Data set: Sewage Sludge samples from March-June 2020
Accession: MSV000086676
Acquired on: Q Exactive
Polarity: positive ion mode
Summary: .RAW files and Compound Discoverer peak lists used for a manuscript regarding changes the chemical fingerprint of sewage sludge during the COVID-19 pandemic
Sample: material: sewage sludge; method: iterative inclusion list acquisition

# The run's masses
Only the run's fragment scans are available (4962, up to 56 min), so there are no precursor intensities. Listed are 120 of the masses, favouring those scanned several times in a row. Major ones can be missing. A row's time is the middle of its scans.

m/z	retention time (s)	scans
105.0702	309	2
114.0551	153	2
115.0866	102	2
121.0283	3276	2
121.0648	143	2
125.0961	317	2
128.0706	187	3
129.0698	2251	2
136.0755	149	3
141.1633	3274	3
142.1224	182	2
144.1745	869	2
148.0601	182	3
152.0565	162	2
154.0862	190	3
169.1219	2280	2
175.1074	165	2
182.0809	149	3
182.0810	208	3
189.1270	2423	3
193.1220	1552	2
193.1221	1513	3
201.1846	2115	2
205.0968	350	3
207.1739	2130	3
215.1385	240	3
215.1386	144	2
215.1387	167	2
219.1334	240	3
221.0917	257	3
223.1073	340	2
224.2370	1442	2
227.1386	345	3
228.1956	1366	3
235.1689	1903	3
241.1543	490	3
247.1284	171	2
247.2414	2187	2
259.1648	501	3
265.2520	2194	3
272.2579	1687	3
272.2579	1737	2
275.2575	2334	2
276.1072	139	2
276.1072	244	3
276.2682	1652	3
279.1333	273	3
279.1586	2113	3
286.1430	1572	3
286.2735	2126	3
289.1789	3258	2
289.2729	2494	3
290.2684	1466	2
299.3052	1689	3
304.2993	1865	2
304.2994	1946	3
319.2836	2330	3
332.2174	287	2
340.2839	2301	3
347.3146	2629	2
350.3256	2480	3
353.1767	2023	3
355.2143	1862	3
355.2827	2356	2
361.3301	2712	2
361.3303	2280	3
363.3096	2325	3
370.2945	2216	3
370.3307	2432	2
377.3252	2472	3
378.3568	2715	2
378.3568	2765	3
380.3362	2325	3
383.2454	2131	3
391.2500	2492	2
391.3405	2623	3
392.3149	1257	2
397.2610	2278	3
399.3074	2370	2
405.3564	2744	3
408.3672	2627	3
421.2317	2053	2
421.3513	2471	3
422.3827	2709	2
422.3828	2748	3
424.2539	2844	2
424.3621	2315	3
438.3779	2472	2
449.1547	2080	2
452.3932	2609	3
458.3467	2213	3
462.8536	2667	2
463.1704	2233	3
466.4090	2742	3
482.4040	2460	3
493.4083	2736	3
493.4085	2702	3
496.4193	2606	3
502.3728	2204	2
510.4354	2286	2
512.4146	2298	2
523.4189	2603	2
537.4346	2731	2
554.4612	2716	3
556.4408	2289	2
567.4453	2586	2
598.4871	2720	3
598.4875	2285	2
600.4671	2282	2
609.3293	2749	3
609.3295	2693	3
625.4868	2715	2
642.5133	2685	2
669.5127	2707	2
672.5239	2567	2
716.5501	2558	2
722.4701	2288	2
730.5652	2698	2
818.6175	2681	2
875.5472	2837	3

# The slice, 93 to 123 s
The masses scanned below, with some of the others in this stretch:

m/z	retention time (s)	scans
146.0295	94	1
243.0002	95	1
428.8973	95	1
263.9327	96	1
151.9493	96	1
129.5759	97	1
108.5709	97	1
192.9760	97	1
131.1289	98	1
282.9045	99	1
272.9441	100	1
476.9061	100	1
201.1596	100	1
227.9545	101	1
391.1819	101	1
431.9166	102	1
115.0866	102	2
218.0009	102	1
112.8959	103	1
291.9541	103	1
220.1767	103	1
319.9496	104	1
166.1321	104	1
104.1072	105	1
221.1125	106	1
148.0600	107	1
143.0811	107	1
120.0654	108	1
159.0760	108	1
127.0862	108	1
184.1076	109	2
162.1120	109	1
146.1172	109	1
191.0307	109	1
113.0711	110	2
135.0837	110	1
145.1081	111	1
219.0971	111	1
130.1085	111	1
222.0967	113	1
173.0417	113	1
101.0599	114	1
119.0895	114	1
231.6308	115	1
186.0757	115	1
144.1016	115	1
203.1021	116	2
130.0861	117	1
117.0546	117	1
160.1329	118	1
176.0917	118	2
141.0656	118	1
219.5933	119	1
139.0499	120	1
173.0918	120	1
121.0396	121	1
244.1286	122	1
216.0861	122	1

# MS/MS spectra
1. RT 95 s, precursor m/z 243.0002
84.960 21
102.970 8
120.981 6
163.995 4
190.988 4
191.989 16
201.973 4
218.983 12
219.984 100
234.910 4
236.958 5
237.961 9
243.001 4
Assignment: Likely inorganic or metal-containing ion.

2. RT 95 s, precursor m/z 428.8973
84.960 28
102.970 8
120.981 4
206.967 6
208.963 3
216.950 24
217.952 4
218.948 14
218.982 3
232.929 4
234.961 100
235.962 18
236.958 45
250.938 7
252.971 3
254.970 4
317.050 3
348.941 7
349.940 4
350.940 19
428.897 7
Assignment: Likely inorganic or metal-containing ion.

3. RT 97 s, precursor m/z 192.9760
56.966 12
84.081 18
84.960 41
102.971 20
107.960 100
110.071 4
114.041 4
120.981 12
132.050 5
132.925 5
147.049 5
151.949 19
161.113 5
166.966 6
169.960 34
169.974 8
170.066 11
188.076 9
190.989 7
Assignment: Likely calcium adduct ion: CaC3H4N3O3Na+.

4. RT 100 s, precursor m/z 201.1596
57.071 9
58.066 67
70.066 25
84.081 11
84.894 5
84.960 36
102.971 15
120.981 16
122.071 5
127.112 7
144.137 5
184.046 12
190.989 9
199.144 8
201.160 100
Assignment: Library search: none. No formula scored well. Fragments with one fitting formula: 127.112 C8H15O+, 84.081 C5H10N+. Possible markers: 84.081 (lysine or pipecolate immonium).

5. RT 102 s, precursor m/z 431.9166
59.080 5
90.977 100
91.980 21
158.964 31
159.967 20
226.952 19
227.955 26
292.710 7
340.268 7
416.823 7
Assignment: Likely inorganic or metal-containing ion.

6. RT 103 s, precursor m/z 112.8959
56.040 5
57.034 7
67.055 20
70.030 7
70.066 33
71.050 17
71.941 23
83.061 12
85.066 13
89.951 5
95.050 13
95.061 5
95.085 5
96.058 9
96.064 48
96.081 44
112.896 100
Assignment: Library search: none. No formula scored well.

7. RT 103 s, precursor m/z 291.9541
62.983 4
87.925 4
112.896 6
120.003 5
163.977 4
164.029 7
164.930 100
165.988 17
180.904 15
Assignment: Likely inorganic or metal-containing ion.

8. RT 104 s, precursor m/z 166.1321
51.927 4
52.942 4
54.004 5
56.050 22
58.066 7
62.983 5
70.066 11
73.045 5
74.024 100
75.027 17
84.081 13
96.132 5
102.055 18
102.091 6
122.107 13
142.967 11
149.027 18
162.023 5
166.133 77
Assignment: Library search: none. No formula scored well. Fragments with one fitting formula: 84.081 C5H10N+, 70.066 C4H8N+.

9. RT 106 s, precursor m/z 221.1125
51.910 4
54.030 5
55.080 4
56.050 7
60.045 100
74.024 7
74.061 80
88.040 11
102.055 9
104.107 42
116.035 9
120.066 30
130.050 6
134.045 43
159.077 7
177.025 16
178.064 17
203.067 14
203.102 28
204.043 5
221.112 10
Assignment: C8H17N2O5+; most likely C8H16N2O5 as [M+H]+. No structure assigned. Likely class: Carboxylic acids and derivatives.
Ranked candidates for C8H16N2O5 [M+H]+: threonyl-threonine, CC(O)C(N)C(=O)NC(C(=O)O)C(C)O: 0.31; none of these: 0.69
Peak assignments: m/z 56.050 C3H6N+; m/z 60.045 C2H6NO+; m/z 74.024 C2H4NO2+; m/z 74.061 C3H8NO+; m/z 88.040 C3H6NO2+; m/z 102.055 C4H8NO2+; m/z 104.107 C5H14NO+; m/z 116.035 C4H6NO3+; m/z 120.066 C4H10NO3+; m/z 130.050 C5H8NO3+ (loss of C3H9NO2); m/z 134.045 C4H8NO4+ (loss of C4H9NO); m/z 159.077 C6H11N2O3+ (loss of C2H6O2); m/z 221.112 C8H17N2O5+ (precursor)

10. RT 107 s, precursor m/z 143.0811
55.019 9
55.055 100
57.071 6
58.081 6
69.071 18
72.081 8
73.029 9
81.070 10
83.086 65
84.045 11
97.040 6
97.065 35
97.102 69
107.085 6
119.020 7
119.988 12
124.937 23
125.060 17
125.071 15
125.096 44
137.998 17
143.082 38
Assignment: C6H11N2O2+; most likely C6H10N2O2 as [M+H]+. No structure assigned.

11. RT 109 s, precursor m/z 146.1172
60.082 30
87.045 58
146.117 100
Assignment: [M]+ of C7H16NO2; best candidate, uncertain: Deoxycarnitine, C[N+](C)(C)CCCC(=O)O.
Ranked candidates for C7H16NO2 [M]+: Deoxycarnitine, C[N+](C)(C)CCCC(=O)O: 0.67; Acetylcholine, CC(=O)OCC[N+](C)(C)C: 0.16; none of these: 0.17
Peak assignments: m/z 60.082 C3H10N+ (loss of C4H6O2); m/z 87.045 C4H7O2+ (loss of C3H9N); m/z 146.117 C7H16NO2+ (precursor)

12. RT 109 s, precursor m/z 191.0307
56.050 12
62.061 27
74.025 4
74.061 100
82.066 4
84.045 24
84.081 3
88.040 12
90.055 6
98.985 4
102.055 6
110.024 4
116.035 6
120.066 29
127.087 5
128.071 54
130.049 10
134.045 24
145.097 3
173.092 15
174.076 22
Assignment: Best ion formula, uncertain: C8H8NaO4+. Another ion of the same compound would help confirm this. Much of the strong signal is not assigned to this ion.

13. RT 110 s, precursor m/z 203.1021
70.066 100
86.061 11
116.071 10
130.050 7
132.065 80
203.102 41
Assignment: C8H15N2O4+; most likely C8H14N2O4 as [M+H]+. No structure assigned. Likely class: Carboxylic acids and derivatives.
Ranked candidates for C8H14N2O4 [M+H]+: ethylcarbamoyl (2R)-pyrrolidine-2-carboperoxoate, CCNC(=O)OOC(=O)C1CCCN1: 0.12; none of these: 0.88
Peak assignments: m/z 70.066 C4H8N+; m/z 86.061 C4H8NO+; m/z 116.071 C5H10NO2+ (loss of C3H5NO2); m/z 130.050 C5H8NO3+ (loss of C3H7NO); m/z 132.065 C5H10NO3+ (loss of C3H5NO); m/z 203.102 C8H15N2O4+ (precursor)

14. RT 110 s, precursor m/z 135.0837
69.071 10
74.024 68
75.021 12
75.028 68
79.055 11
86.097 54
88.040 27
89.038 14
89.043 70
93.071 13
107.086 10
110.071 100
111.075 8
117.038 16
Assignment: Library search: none. No formula scored well. Losses from the precursor: C2H6O to 89.043.

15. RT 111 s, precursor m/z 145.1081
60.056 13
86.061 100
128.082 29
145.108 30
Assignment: [M+H]+ of C5H12N4O, probably 4-guanidinobutanamide, NC(=O)CCCN=C(N)N.
Ranked candidates for C5H12N4O [M+H]+: 4-guanidinobutanamide, NC(=O)CCCN=C(N)N: 0.82; none of these: 0.18
Peak assignments: m/z 86.061 C4H8NO+ (piece *CCCC(N)=O); m/z 128.082 C5H10N3O+ (loss of NH3); m/z 145.108 C5H13N4O+ (precursor)

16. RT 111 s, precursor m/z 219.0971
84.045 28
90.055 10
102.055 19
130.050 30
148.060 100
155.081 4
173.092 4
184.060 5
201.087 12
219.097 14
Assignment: Likely Alanine glutamate, CC(N)C(=O)NC(CCC(=O)O)C(=O)O or a close isomer (C8H14N2O5, [M+H]+). Likely class: Carboxylic acids and derivatives.
Peak assignments: m/z 84.045 C4H6NO+; m/z 90.055 C3H8NO2+; m/z 102.055 C4H8NO2+; m/z 130.050 C5H8NO3+ (loss of C3H7NO2); m/z 148.060 C5H10NO4+ (loss of C3H5NO); m/z 155.081 C7H11N2O2+ (loss of CH2O2 + H2O); m/z 173.092 C7H13N2O3+ (loss of CH2O2); m/z 184.060 C8H10NO4+ (loss of H2O + NH3); m/z 201.087 C8H13N2O4+ (loss of H2O); m/z 219.097 C8H15N2O5+ (precursor)

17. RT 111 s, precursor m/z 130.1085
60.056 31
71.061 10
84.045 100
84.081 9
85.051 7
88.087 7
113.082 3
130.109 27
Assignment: C4H12N5+; most likely C4H11N5 as [M+H]+. No structure assigned. Much of the strong signal is not assigned to this ion.

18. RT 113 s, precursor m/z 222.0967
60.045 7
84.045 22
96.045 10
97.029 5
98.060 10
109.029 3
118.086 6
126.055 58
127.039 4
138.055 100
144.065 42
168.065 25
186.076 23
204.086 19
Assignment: Putatively N-acetylglucosamine (C8H15NO6, [M+H]+): CC(O)=NC1C(O)OC(CO)C(O)C1O The spectrum does not separate it from N-Acetyl-D-Mannosamine (CC(=O)NC(C=O)C(O)C(O)C(O)CO). Belongs to Organic oxygen compounds > Organooxygen compounds.
Peak assignments: m/z 60.045 C2H6NO+; m/z 84.045 C4H6NO+; m/z 96.045 C5H6NO+; m/z 97.029 C5H5O2+; m/z 98.060 C5H8NO+; m/z 109.029 C6H5O2+; m/z 126.055 C6H8NO2+; m/z 127.039 C6H7O3+; m/z 138.055 C7H8NO2+; m/z 144.065 C6H10NO3+ (loss of C2H6O3); m/z 168.065 C8H10NO3+ (loss of 3 H2O); m/z 204.086 C8H14NO5+ (loss of H2O)

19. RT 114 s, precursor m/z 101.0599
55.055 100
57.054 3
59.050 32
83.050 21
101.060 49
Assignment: C5H9O2+; most likely C5H8O2 as [M+H]+. No structure assigned.
Ranked candidates for C5H8O2 [M+H]+: 5-valerolactone, O=C1CCCCO1: 0.33; Gamma-Valerolactone, CC1CCC(=O)O1: 0.05; none of these: 0.62
Peak assignments: m/z 55.055 C4H7+ (loss of CH2O2); m/z 59.050 C3H7O+ (loss of C2H2O); m/z 83.050 C5H7O+ (loss of H2O); m/z 101.060 C5H9O2+ (precursor)

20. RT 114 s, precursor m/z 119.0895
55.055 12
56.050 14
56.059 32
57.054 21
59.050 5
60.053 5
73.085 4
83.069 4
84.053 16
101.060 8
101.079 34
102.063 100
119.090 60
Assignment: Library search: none. No formula scored well. Losses from the precursor: NH3 to 102.063, H2O to 101.079, H2O + NH3 to 84.053.

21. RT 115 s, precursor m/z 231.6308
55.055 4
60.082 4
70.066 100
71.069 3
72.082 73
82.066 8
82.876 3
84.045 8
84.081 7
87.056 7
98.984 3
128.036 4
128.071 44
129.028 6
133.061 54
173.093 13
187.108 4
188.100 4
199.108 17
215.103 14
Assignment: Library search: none. No formula scored well.

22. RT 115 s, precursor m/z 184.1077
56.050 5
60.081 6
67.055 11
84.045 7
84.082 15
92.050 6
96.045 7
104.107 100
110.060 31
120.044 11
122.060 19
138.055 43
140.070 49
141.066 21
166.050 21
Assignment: C8H14N3O2+; most likely C8H13N3O2 as [M+H]+. No structure assigned.
Peak assignments: m/z 56.050 C3H6N+; m/z 60.081 C3H10N+; m/z 67.055 C5H7+; m/z 84.045 C4H6NO+; m/z 84.082 C5H10N+; m/z 92.050 C6H6N+ (loss of C2H8N2O2); m/z 96.045 C5H6NO+ (loss of C3H8N2O); m/z 110.060 C6H8NO+ (loss of C2H6N2O); m/z 120.044 C7H6NO+; m/z 122.060 C7H8NO+ (loss of CH6N2O); m/z 138.055 C7H8NO2+ (loss of CH6N2); m/z 140.070 C7H10NO2+ (loss of CH4N2); m/z 141.066 C6H9N2O2+ (loss of C2H5N)

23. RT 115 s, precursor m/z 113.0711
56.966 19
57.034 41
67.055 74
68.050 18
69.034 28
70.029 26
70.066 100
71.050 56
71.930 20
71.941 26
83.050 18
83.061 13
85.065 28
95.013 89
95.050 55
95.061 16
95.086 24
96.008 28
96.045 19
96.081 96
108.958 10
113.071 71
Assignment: Best ion formula, uncertain: C5H9N2O+. This scan alone may not settle the call.

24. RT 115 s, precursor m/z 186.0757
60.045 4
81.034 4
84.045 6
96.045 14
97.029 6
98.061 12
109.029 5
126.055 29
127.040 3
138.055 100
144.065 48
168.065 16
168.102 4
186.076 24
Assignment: Elutes with scan 18, and together they fit one molecule, C8H15NO6, as [M+H]+ there and [M+H-2H2O]+ here. The ion is then C8H12NO4+.
Peak assignments: m/z 84.045 C4H6NO+; m/z 96.045 C5H6NO+ (loss of C3H6O3); m/z 97.029 C5H5O2+ (loss of C3H7NO2); m/z 98.061 C5H8NO+ (loss of C3H4O3); m/z 109.029 C6H5O2+ (loss of C2H7NO2); m/z 126.055 C6H8NO2+ (loss of C2H4O2); m/z 138.055 C7H8NO2+ (loss of CH4O2); m/z 144.065 C6H10NO3+ (loss of C2H2O); m/z 168.065 C8H10NO3+ (loss of H2O); m/z 186.076 C8H12NO4+ (precursor)

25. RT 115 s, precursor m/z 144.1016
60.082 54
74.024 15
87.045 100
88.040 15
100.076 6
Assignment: Composition C7H14NO2+; not identified further.
Ranked candidates for C7H14NO2 [M]+: 2-(1-methylaziridin-1-ium-1-yl)ethyl acetate, CC(=O)OCC[N+]1(C)CC1: 0.10; 2-acetyloxyethenyl(trimethyl)azanium, CC(=O)OC=C[N+](C)(C)C: 0.04; none of these: 0.86
Peak assignments: m/z 60.082 C3H10N+ (loss of C4H4O2); m/z 74.024 C2H4NO2+ (loss of C5H10); m/z 87.045 C4H7O2+ (loss of C3H7N); m/z 88.040 C3H6NO2+ (loss of C4H8); m/z 100.076 C5H10NO+ (loss of C2H4O)

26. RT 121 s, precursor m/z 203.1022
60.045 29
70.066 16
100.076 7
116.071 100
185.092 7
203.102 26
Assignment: Likely Ser-Pro, NC(CO)C(=O)N1CCCC1C(=O)O or a close isomer (C8H14N2O4, [M+H]+). Likely class: Carboxylic acids and derivatives.
Peak assignments: m/z 60.045 C2H6NO+; m/z 70.066 C4H8N+; m/z 100.076 C5H10NO+; m/z 116.071 C5H10NO2+ (loss of C3H5NO2); m/z 185.092 C8H13N2O3+ (loss of H2O); m/z 203.102 C8H15N2O4+ (precursor)

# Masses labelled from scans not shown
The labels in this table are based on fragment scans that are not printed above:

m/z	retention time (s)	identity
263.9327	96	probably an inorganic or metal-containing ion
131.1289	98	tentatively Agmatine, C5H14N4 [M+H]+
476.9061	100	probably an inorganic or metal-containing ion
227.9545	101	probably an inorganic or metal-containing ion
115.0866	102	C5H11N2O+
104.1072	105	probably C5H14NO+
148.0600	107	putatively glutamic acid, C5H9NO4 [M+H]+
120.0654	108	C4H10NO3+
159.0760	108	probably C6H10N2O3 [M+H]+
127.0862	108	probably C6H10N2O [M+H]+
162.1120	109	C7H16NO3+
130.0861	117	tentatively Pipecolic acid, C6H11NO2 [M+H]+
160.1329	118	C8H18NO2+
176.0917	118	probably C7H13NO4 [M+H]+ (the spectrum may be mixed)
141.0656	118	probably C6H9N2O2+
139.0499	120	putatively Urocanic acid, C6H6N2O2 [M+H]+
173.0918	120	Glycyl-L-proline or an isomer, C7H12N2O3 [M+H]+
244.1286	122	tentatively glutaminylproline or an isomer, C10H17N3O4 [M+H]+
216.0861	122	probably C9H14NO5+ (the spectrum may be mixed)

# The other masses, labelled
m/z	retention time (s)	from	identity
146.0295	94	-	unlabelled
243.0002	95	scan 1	probably an inorganic or metal-containing ion
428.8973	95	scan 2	probably an inorganic or metal-containing ion
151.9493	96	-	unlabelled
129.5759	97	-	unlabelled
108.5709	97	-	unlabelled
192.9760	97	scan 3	probably a calcium adduct ion
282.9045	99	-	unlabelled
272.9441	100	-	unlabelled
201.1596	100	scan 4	unlabelled
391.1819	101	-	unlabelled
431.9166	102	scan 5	probably an inorganic or metal-containing ion
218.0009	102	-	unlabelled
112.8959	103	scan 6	unlabelled
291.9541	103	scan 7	probably an inorganic or metal-containing ion
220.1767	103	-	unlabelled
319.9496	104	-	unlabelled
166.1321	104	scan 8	unlabelled
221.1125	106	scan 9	probably C8H16N2O5 [M+H]+
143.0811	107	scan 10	probably C6H10N2O2 [M+H]+
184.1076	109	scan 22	probably C8H13N3O2 [M+H]+
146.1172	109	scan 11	tentatively Deoxycarnitine, C7H16NO2 [M]+
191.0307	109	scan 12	tentatively C8H8NaO4+ (the spectrum may be mixed)
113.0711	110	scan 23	tentatively C5H9N2O+
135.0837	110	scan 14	unlabelled
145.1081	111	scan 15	likely 4-guanidinobutanamide, C5H12N4O [M+H]+
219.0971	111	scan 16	likely Alanine glutamate or an isomer, C8H14N2O5 [M+H]+
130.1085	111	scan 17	probably C4H11N5 [M+H]+ (the spectrum may be mixed)
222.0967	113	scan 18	putatively N-acetylglucosamine or an isomer, C8H15NO6 [M+H]+
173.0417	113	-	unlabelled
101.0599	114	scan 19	probably C5H8O2 [M+H]+
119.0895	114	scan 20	unlabelled
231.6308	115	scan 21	unlabelled
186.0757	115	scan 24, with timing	probably [M+H-2H2O]+ of the molecule that gives 222.0967 (putatively N-acetylglucosamine or an isomer)
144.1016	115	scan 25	C7H14NO2+
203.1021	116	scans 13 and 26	likely Ser-Pro or an isomer, C8H14N2O4 [M+H]+
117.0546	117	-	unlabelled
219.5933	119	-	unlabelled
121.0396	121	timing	probably [M+H-H2O]+ of the molecule that gives 139.0499 (putatively Urocanic acid)

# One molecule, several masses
- At 113 s, 2 masses probably come from one molecule, putatively N-acetylglucosamine or an isomer (C8H15NO6): 222.0967 [M+H]+ and 186.0757 [M+H-2H2O]+.
- At 120 s, 2 masses probably come from one molecule, putatively Urocanic acid (C6H6N2O2): 139.0499 [M+H]+ and 121.0396 [M+H-H2O]+.